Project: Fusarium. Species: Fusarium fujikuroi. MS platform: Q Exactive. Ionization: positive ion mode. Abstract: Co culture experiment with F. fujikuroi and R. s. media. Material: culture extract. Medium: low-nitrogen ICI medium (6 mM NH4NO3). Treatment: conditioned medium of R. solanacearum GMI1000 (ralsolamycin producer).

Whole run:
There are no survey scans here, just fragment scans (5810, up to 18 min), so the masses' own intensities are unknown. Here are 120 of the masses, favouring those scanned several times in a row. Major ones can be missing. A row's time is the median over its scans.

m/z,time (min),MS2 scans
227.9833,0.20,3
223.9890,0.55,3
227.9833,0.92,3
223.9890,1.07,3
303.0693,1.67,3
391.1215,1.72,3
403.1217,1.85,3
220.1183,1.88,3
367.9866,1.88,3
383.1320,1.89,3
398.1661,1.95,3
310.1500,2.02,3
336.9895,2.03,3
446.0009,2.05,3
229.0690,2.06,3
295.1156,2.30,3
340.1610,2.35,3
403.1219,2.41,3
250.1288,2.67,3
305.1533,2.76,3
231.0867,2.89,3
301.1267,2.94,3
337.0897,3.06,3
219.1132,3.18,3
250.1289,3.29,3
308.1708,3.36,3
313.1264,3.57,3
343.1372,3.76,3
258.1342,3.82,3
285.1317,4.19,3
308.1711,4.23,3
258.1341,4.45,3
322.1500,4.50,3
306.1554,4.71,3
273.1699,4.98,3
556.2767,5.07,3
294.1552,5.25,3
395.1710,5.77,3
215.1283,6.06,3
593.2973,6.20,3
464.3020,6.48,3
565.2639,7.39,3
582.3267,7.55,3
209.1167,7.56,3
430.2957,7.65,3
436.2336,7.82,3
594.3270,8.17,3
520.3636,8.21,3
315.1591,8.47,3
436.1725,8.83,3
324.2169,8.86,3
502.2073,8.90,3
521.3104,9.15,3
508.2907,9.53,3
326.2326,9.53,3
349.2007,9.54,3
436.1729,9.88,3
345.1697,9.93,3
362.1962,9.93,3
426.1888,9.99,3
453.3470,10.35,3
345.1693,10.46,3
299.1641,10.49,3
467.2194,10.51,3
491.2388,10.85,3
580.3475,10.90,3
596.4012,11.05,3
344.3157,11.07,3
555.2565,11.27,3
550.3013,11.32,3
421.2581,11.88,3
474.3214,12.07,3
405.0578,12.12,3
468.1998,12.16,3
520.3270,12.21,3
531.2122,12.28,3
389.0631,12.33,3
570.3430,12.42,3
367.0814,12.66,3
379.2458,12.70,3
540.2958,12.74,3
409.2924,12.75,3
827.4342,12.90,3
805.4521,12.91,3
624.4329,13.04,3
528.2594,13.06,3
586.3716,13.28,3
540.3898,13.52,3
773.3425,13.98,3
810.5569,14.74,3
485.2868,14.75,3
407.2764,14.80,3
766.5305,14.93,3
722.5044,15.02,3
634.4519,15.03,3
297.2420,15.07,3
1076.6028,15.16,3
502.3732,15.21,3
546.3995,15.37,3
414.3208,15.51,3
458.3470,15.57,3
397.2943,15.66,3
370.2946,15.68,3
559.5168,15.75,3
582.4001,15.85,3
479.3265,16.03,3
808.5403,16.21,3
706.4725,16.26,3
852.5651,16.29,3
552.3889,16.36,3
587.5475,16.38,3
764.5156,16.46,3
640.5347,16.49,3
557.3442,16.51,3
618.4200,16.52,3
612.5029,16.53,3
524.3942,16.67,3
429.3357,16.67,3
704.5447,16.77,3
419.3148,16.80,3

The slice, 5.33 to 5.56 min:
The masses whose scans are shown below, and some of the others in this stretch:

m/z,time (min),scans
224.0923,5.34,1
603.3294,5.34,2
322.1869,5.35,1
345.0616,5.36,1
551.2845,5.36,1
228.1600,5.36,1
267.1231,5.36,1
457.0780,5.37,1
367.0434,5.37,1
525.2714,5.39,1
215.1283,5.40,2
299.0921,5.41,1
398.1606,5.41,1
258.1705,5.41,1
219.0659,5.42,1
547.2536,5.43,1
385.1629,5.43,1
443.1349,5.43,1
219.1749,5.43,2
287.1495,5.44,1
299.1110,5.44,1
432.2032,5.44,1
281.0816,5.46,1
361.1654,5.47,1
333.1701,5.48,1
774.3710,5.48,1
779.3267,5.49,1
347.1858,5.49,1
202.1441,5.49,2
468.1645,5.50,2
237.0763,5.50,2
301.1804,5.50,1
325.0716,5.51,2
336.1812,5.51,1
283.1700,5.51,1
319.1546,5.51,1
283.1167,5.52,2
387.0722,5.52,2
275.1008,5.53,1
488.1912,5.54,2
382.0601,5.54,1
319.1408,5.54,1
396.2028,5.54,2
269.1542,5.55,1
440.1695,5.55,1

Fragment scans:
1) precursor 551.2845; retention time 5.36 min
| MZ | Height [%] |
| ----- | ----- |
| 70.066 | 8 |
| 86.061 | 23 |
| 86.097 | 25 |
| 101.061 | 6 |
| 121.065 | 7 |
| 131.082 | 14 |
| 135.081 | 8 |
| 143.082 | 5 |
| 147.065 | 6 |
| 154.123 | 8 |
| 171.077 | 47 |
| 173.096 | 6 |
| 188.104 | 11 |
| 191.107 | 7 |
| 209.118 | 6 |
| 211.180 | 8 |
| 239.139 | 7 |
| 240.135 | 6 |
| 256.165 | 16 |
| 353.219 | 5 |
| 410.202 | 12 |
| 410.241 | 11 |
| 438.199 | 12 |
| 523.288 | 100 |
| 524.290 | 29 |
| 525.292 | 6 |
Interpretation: Fragments with one fitting formula: 171.077 C7H11N2O3+, 131.082 C5H11N2O2+, 101.061 C5H9O2+, 86.097 C5H12N+, 86.061 C4H8NO+, 70.066 C4H8N+. Possible markers: 86.097 (leucine or isoleucine immonium).

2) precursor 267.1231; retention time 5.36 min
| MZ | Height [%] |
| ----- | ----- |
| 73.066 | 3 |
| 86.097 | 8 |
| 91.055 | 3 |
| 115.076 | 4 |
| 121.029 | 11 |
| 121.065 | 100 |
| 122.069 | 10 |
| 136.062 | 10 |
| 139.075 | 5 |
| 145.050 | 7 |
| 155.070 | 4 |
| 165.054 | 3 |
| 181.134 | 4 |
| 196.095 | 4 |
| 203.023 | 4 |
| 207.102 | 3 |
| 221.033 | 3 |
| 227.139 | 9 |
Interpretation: Tentative formulas, best first: C14H19O5+, score 0.58. Top candidate: [M+H]+ of C14H18O5. If C14H19O5+: fragment formulas: 155.070 C8H11O3+, 145.050 C6H9O4+, 139.075 C8H11O2+, 121.029 C7H5O2+.

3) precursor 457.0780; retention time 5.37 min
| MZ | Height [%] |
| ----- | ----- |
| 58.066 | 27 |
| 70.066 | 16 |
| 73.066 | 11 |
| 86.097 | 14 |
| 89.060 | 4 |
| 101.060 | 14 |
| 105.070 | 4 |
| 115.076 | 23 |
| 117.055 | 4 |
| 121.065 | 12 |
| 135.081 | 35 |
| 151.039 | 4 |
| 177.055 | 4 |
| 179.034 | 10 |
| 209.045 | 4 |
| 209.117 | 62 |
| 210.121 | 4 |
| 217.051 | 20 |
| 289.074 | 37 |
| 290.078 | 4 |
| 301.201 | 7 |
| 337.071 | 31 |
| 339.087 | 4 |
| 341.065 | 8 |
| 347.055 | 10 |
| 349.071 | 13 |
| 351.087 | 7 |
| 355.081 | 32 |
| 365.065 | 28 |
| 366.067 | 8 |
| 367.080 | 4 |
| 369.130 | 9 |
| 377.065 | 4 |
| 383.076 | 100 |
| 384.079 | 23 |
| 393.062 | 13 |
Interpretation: Losses from the precursor: CH2O2 + H2O to 393.062. Fragments with one fitting formula: 115.076 C6H11O2+, 101.060 C5H9O2+, 86.097 C5H12N+, 73.066 C4H9O+, 70.066 C4H8N+. Possible markers: 70.066 (proline immonium).

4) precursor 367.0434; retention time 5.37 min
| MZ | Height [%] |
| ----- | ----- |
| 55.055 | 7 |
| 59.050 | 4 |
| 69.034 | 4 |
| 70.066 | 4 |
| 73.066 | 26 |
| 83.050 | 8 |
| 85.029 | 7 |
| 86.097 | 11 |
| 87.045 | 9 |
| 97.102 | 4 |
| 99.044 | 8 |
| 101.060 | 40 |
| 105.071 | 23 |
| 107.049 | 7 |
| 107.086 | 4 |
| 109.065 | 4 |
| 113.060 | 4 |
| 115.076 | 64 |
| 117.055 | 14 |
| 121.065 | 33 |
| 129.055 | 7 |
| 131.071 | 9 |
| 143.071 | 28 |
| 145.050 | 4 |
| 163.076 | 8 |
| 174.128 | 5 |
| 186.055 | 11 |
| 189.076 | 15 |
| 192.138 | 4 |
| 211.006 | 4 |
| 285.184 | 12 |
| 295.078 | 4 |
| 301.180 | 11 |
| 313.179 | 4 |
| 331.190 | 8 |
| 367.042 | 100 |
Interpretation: Fragments with one fitting formula: 117.055 C5H9O3+, 115.076 C6H11O2+, 113.060 C6H9O2+, 109.065 C7H9O+, 107.086 C8H11+, 105.071 C8H9+, 101.060 C5H9O2+, 99.044 C5H7O2+, 97.102 C7H13+, 87.045 C4H7O2+, 86.097 C5H12N+, 85.029 C4H5O2+, 83.050 C5H7O+, 73.066 C4H9O+, 70.066 C4H8N+, 69.034 C4H5O+, 59.050 C3H7O+, 55.055 C4H7+. Possible markers: 86.097 (leucine or isoleucine immonium).

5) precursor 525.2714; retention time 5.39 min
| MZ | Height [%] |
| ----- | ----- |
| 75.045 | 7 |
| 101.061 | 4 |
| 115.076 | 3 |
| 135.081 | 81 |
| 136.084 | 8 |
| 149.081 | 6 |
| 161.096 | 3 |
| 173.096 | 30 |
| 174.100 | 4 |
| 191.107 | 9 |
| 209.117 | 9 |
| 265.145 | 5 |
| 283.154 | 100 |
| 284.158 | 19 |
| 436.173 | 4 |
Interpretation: C27H41O10+; most likely C27H40O10 as [M+H]+. No structure assigned. Likely class: Benzene and substituted derivatives.
Peaks: 283.154 C15H23O5+ | 265.145 C15H21O4+ | 209.117 C12H17O3+ | 191.107 C12H15O2+ | 173.096 C12H13O+ | 149.081 C6H13O4+ | 101.061 C5H9O2+ | 75.045 C3H7O2+
Ranked candidates for C27H40O10 [M+H]+: CC(C)(c1ccc(OCC(O)COCC(O)CO)cc1)c1ccc(OCC(O)COCC(O)CO)cc1 (in silico): 22% | none of these: 78%

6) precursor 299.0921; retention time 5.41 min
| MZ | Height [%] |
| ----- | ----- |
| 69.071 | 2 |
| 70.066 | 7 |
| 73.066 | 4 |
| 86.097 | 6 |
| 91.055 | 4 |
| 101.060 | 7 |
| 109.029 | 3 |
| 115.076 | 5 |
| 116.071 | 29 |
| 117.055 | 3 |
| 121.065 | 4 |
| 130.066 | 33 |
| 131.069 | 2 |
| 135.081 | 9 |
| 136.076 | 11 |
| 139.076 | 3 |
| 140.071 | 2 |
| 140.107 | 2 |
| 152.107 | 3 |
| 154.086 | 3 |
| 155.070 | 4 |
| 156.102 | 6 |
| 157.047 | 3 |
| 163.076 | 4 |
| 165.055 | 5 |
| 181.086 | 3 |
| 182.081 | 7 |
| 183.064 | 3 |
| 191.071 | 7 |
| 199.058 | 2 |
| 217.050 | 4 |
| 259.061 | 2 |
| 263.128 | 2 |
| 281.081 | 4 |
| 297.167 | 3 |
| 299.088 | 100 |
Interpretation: Fragments with one fitting formula: 130.066 C9H8N+, 117.055 C5H9O3+, 116.071 C5H10NO2+, 115.076 C6H11O2+, 109.029 C6H5O2+, 101.060 C5H9O2+, 91.055 C7H7+, 86.097 C5H12N+, 73.066 C4H9O+, 70.066 C4H8N+, 69.071 C5H9+. Possible markers: 130.066 (indole methylene), 86.097 (leucine or isoleucine immonium), 70.066 (proline immonium).

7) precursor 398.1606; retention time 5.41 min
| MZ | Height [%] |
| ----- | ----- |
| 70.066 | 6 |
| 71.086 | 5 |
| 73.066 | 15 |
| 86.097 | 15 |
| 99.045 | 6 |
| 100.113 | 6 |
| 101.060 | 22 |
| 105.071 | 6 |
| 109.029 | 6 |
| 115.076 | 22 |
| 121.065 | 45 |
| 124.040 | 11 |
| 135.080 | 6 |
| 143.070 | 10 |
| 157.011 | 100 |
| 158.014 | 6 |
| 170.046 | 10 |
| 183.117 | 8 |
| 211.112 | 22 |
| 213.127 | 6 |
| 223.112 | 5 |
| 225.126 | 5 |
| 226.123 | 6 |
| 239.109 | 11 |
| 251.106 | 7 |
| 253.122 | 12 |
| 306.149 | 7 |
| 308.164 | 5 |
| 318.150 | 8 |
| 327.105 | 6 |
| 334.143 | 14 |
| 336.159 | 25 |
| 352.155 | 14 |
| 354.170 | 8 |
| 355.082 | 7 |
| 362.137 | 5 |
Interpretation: Tentative composition C22H24NO6+. This scan alone may not settle the call.
Peaks: 354.170 C21H24NO4+ (loss of CO2) | 352.155 C21H22NO4+ (loss of CH2O2) | 336.159 C21H22NO3+ (loss of CH2O3) | 334.143 C21H20NO3+ (loss of CH2O2 + H2O) | 318.150 C21H20NO2+ (loss of CH4O4) | 308.164 C20H22NO2+ (loss of C2H2O4) | 306.149 C20H20NO2+ (loss of C2H4O4) | 253.122 C17H17O2+ | 251.106 C17H15O2+ | 226.123 C15H16NO+ | 223.112 C16H15O+ | 213.127 C15H17O+ | 211.112 C15H15O+ | 183.117 C14H15+ | 170.046 C7H8NO4+ | 143.070 C7H11O3+ | 124.040 C6H6NO2+ | 115.076 C6H11O2+ | 109.029 C6H5O2+ | 105.071 C8H9+ | 101.060 C5H9O2+ | 100.113 C6H14N+ | 99.045 C5H7O2+ | 86.097 C5H12N+ | 73.066 C4H9O+ | 71.086 C5H11+ | 70.066 C4H8N+

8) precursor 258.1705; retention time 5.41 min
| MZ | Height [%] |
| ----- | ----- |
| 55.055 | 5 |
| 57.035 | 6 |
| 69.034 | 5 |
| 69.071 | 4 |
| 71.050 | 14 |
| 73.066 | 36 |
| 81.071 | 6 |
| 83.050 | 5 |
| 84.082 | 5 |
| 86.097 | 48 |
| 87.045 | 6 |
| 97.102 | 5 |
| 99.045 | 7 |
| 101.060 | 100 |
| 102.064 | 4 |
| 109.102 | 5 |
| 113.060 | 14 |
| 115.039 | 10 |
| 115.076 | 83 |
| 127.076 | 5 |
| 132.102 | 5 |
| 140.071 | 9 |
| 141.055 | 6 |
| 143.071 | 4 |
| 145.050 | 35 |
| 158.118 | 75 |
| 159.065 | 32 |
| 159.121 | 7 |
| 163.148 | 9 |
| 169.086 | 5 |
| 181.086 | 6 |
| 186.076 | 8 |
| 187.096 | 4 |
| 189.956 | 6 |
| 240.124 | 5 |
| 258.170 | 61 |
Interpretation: Tentative composition C13H24NO4+. This spectrum alone may not be enough to confirm it.
Peaks: 258.170 C13H24NO4+ precursor | 186.076 C8H12NO4+ (loss of C5H12) | 181.086 C10H13O3+ | 169.086 C9H13O3+ (loss of C4H11NO) | 163.148 C12H19+ (loss of CH5NO4) | 159.065 C7H11O4+ (loss of C6H13N) | 158.118 C8H16NO2+ | 145.050 C6H9O4+ | 143.071 C7H11O3+ | 141.055 C7H9O3+ | 127.076 C7H11O2+ | 115.076 C6H11O2+ | 115.039 C5H7O3+ | 113.060 C6H9O2+ | 109.102 C8H13+ | 101.060 C5H9O2+ | 99.045 C5H7O2+ | 97.102 C7H13+ | 87.045 C4H7O2+ | 83.050 C5H7O+ | 81.071 C6H9+ | 73.066 C4H9O+ | 71.050 C4H7O+ | 69.071 C5H9+ | 69.034 C4H5O+ | 57.035 C3H5O+ | 55.055 C4H7+

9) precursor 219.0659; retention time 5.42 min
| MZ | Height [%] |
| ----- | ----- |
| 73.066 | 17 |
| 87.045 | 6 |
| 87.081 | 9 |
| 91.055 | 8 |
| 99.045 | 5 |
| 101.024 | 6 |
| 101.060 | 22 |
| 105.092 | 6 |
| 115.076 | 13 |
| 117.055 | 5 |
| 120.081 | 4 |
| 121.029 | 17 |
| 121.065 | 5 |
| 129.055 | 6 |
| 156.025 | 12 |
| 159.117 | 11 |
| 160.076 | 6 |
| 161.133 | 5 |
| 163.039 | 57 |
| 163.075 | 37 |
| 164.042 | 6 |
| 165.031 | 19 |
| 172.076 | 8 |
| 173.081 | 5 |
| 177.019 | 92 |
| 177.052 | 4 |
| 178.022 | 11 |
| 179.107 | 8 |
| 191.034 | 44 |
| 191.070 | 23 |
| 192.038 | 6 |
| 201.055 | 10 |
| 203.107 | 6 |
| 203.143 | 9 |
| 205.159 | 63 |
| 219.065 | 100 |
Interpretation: Composition C12H11O4+; not identified further.
Peaks: 219.065 C12H11O4+ precursor | 201.055 C12H9O3+ (loss of H2O) | 191.070 C11H11O3+ (loss of CO) | 191.034 C10H7O4+ (loss of C2H4) | 177.019 C9H5O4+ (loss of C3H6) | 163.075 C10H11O2+ (loss of C2O2) | 163.039 C9H7O3+ (loss of C3H4O) | 121.029 C7H5O2+ (loss of C5H6O2) | 101.024 C4H5O3+ | 99.045 C5H7O2+ | 91.055 C7H7+ | 87.045 C4H7O2+

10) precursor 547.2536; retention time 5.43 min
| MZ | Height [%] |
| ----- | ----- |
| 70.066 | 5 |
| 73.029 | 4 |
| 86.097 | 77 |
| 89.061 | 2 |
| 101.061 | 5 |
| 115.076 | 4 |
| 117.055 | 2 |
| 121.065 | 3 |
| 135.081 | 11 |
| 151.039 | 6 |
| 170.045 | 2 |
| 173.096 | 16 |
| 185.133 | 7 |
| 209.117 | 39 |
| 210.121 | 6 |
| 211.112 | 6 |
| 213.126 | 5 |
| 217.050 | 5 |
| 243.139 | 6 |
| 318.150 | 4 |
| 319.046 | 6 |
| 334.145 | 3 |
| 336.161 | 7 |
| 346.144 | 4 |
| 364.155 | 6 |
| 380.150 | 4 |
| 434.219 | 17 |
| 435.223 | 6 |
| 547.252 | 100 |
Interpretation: Elutes with scan 5, and together they fit one molecule, C27H40O10, as [M+H]+ there and [M+Na]+ here. Going by this scan only: Fragments with one fitting formula: 115.076 C6H11O2+, 101.061 C5H9O2+, 86.097 C5H12N+, 73.029 C3H5O2+, 70.066 C4H8N+. Possible markers: 86.097 (leucine or isoleucine immonium).

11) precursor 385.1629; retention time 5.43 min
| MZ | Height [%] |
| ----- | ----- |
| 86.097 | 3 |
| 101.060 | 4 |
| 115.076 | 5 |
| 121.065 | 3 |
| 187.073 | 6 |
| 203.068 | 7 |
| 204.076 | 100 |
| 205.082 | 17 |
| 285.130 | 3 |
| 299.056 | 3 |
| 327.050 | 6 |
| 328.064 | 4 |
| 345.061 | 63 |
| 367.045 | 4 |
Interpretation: Tentative composition C20H26NaO6+.
Peaks: 204.076 C10H13NaO3+• | 203.068 C10H12NaO3+ | 187.073 C10H12NaO2+ | 115.076 C6H11O2+

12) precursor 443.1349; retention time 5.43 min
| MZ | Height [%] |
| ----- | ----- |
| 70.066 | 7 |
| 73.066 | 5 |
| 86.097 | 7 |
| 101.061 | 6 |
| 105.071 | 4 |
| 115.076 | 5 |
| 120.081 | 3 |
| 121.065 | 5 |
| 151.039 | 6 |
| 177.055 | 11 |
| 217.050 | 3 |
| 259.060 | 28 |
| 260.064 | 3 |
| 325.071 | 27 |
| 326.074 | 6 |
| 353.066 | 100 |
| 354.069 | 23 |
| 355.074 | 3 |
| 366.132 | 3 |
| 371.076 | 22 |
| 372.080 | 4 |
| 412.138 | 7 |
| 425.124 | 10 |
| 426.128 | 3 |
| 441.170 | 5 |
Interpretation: Level 4: C17H15FN10O4 | [M+H]+.
Peaks: 425.124 C17H14FN10O3+ (loss of H2O) | 371.076 C13H8FN10O3+ (loss of C4H8O) | 353.066 C13H6FN10O2+ (loss of C4H10O2) | 151.039 C8H7O3+ | 115.076 C6H11O2+ | 101.061 C5H9O2+ | 73.066 C4H9O+ | 70.066 C4H8N+

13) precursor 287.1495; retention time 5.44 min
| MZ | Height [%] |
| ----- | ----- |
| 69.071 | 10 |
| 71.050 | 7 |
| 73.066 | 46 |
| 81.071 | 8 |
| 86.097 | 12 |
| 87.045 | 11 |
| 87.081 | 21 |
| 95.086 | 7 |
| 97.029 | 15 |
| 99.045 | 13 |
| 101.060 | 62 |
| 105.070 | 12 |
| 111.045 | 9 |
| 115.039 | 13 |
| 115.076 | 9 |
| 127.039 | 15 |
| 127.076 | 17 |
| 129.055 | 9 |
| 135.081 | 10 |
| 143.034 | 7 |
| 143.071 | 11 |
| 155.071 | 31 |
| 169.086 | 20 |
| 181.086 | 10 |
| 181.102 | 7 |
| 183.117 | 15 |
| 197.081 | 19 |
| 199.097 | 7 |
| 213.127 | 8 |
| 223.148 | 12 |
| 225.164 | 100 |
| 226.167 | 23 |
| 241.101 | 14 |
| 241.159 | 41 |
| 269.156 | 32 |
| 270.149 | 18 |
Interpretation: Fragments with one fitting formula: 129.055 C6H9O3+, 127.076 C7H11O2+, 127.039 C6H7O3+, 115.039 C5H7O3+, 111.045 C6H7O2+, 105.070 C8H9+, 101.060 C5H9O2+, 99.045 C5H7O2+, 97.029 C5H5O2+, 95.086 C7H11+, 87.081 C5H11O+, 87.045 C4H7O2+, 86.097 C5H12N+, 81.071 C6H9+, 73.066 C4H9O+, 71.050 C4H7O+, 69.071 C5H9+.

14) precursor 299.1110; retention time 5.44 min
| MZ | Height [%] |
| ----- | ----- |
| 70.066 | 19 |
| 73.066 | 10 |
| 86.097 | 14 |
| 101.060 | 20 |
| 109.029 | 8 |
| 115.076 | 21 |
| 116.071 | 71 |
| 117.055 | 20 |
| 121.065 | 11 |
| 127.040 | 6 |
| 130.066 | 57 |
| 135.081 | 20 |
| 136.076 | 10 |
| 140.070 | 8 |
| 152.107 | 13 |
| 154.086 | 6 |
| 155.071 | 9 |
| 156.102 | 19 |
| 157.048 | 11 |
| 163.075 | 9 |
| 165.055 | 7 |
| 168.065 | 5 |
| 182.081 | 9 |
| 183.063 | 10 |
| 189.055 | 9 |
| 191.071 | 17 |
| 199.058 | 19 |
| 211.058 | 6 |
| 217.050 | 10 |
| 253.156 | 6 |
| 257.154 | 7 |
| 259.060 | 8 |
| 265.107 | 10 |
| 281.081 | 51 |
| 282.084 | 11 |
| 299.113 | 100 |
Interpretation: Fragments with one fitting formula: 130.066 C9H8N+, 127.040 C6H7O3+, 117.055 C5H9O3+, 116.071 C5H10NO2+, 115.076 C6H11O2+, 109.029 C6H5O2+, 101.060 C5H9O2+, 86.097 C5H12N+, 73.066 C4H9O+, 70.066 C4H8N+. Possible markers: 130.066 (indole methylene), 86.097 (leucine or isoleucine immonium), 70.066 (proline immonium).

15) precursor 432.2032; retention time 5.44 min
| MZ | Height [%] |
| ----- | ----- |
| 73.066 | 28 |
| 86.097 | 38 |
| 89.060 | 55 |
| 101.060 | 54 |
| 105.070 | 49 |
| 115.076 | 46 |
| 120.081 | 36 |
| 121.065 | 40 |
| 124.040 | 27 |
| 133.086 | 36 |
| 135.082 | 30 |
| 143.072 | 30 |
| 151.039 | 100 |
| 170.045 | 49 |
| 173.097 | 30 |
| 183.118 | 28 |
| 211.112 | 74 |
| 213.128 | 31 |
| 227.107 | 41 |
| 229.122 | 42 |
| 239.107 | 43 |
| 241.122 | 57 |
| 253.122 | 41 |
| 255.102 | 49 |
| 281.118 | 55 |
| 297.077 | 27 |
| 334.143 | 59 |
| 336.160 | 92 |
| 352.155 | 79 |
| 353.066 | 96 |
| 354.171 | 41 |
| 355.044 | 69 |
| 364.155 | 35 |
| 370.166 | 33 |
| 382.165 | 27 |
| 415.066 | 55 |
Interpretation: Fragments with one fitting formula: 143.072 C7H11O3+, 124.040 C6H6NO2+, 120.081 C8H10N+, 115.076 C6H11O2+, 105.070 C8H9+, 101.060 C5H9O2+, 89.060 C4H9O2+, 86.097 C5H12N+, 73.066 C4H9O+. Possible markers: 120.081 (phenylalanine immonium), 89.060 (polyethylene glycol unit), 86.097 (leucine or isoleucine immonium).

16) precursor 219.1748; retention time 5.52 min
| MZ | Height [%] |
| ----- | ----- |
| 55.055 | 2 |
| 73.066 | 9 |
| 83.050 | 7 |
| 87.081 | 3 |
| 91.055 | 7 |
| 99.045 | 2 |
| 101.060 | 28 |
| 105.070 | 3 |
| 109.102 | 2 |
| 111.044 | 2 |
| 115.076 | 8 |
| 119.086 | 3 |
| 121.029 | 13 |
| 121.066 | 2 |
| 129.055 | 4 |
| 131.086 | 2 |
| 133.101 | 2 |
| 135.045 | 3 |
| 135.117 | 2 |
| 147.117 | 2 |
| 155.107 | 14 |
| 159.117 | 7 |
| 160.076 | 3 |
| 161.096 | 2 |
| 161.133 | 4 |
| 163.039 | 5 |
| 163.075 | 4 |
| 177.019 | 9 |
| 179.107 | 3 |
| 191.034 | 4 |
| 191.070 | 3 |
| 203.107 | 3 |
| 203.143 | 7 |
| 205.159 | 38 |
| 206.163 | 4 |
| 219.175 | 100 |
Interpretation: Tentative composition C15H23O+.

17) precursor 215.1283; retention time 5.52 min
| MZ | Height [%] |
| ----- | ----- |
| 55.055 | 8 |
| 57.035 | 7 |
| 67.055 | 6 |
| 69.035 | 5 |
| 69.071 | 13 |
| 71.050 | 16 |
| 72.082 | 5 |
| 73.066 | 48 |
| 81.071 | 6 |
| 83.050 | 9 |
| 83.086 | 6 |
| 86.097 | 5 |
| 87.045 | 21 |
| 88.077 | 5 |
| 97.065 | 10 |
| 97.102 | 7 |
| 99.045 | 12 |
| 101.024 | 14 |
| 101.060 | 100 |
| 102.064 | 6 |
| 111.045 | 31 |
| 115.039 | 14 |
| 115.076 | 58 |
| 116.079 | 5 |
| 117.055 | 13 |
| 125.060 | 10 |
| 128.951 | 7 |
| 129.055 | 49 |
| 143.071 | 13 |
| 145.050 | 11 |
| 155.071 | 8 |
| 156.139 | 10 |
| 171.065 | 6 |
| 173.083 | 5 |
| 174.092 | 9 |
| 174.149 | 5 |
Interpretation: Tentative composition C11H19O4+.
Peaks: 171.065 C8H11O4+ (loss of C3H8) | 155.071 C8H11O3+ (loss of C3H8O) | 145.050 C6H9O4+ (loss of C5H10) | 143.071 C7H11O3+ (loss of C4H8O) | 129.055 C6H9O3+ (loss of C5H10O) | 125.060 C7H9O2+ (loss of C4H10O2) | 117.055 C5H9O3+ (loss of C6H10O) | 115.076 C6H11O2+ | 115.039 C5H7O3+ | 111.045 C6H7O2+ | 101.060 C5H9O2+ | 101.024 C4H5O3+ | 99.045 C5H7O2+ | 97.102 C7H13+ | 97.065 C6H9O+ | 87.045 C4H7O2+ | 83.086 C6H11+ | 83.050 C5H7O+ | 81.071 C6H9+ | 73.066 C4H9O+ | 71.050 C4H7O+ | 69.071 C5H9+ | 69.035 C4H5O+ | 67.055 C5H7+ | 55.055 C4H7+

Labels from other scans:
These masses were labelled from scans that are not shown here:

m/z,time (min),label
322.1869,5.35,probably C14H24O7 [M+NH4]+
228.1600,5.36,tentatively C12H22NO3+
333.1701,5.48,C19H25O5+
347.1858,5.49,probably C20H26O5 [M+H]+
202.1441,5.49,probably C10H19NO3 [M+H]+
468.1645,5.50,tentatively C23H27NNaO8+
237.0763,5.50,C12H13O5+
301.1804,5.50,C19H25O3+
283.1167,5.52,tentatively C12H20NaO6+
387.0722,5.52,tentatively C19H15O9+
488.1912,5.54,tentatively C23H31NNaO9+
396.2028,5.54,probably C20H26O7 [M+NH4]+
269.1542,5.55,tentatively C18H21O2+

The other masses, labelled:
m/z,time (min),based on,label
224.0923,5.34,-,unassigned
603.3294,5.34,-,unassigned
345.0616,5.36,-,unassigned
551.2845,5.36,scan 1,unassigned
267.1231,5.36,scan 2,unassigned
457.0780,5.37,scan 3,unassigned
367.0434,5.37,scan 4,unassigned
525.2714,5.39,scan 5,probably C27H40O10 [M+H]+
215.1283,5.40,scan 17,tentatively C11H19O4+
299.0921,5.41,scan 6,unassigned
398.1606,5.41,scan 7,tentatively C22H24NO6+
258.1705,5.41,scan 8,tentatively C13H24NO4+
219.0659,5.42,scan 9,C12H11O4+
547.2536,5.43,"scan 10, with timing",probably [M+Na]+ of the molecule that gives 525.2714 (C27H40O10)
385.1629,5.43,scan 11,tentatively C20H26NaO6+
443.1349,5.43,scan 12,probably C17H15FN10O4 [M+H]+
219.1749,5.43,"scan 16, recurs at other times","tentatively C15H23O+ (perhaps background, or a peak's tail)"
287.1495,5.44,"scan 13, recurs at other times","unassigned (perhaps background, or a peak's tail)"
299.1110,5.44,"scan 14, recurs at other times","unassigned (perhaps background, or a peak's tail)"
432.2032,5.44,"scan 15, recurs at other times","unassigned (perhaps background, or a peak's tail)"
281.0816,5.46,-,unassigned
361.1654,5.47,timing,probably [M+H-H2O]+ of the molecule that gives 396.2028 (C20H26O7)
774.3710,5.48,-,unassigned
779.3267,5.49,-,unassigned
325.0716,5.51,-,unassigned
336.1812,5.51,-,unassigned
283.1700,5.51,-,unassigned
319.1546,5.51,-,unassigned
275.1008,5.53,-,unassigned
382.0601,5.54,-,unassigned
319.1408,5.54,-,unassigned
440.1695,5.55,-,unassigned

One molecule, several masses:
- At 5.39 min, 2 masses probably come from one molecule, C27H40O10: 525.2714 [M+H]+ and 547.2536 [M+Na]+.
- At 5.54 min, 2 masses probably come from one molecule, C20H26O7: 396.2028 [M+NH4]+ and 361.1654 [M+H-H2O]+.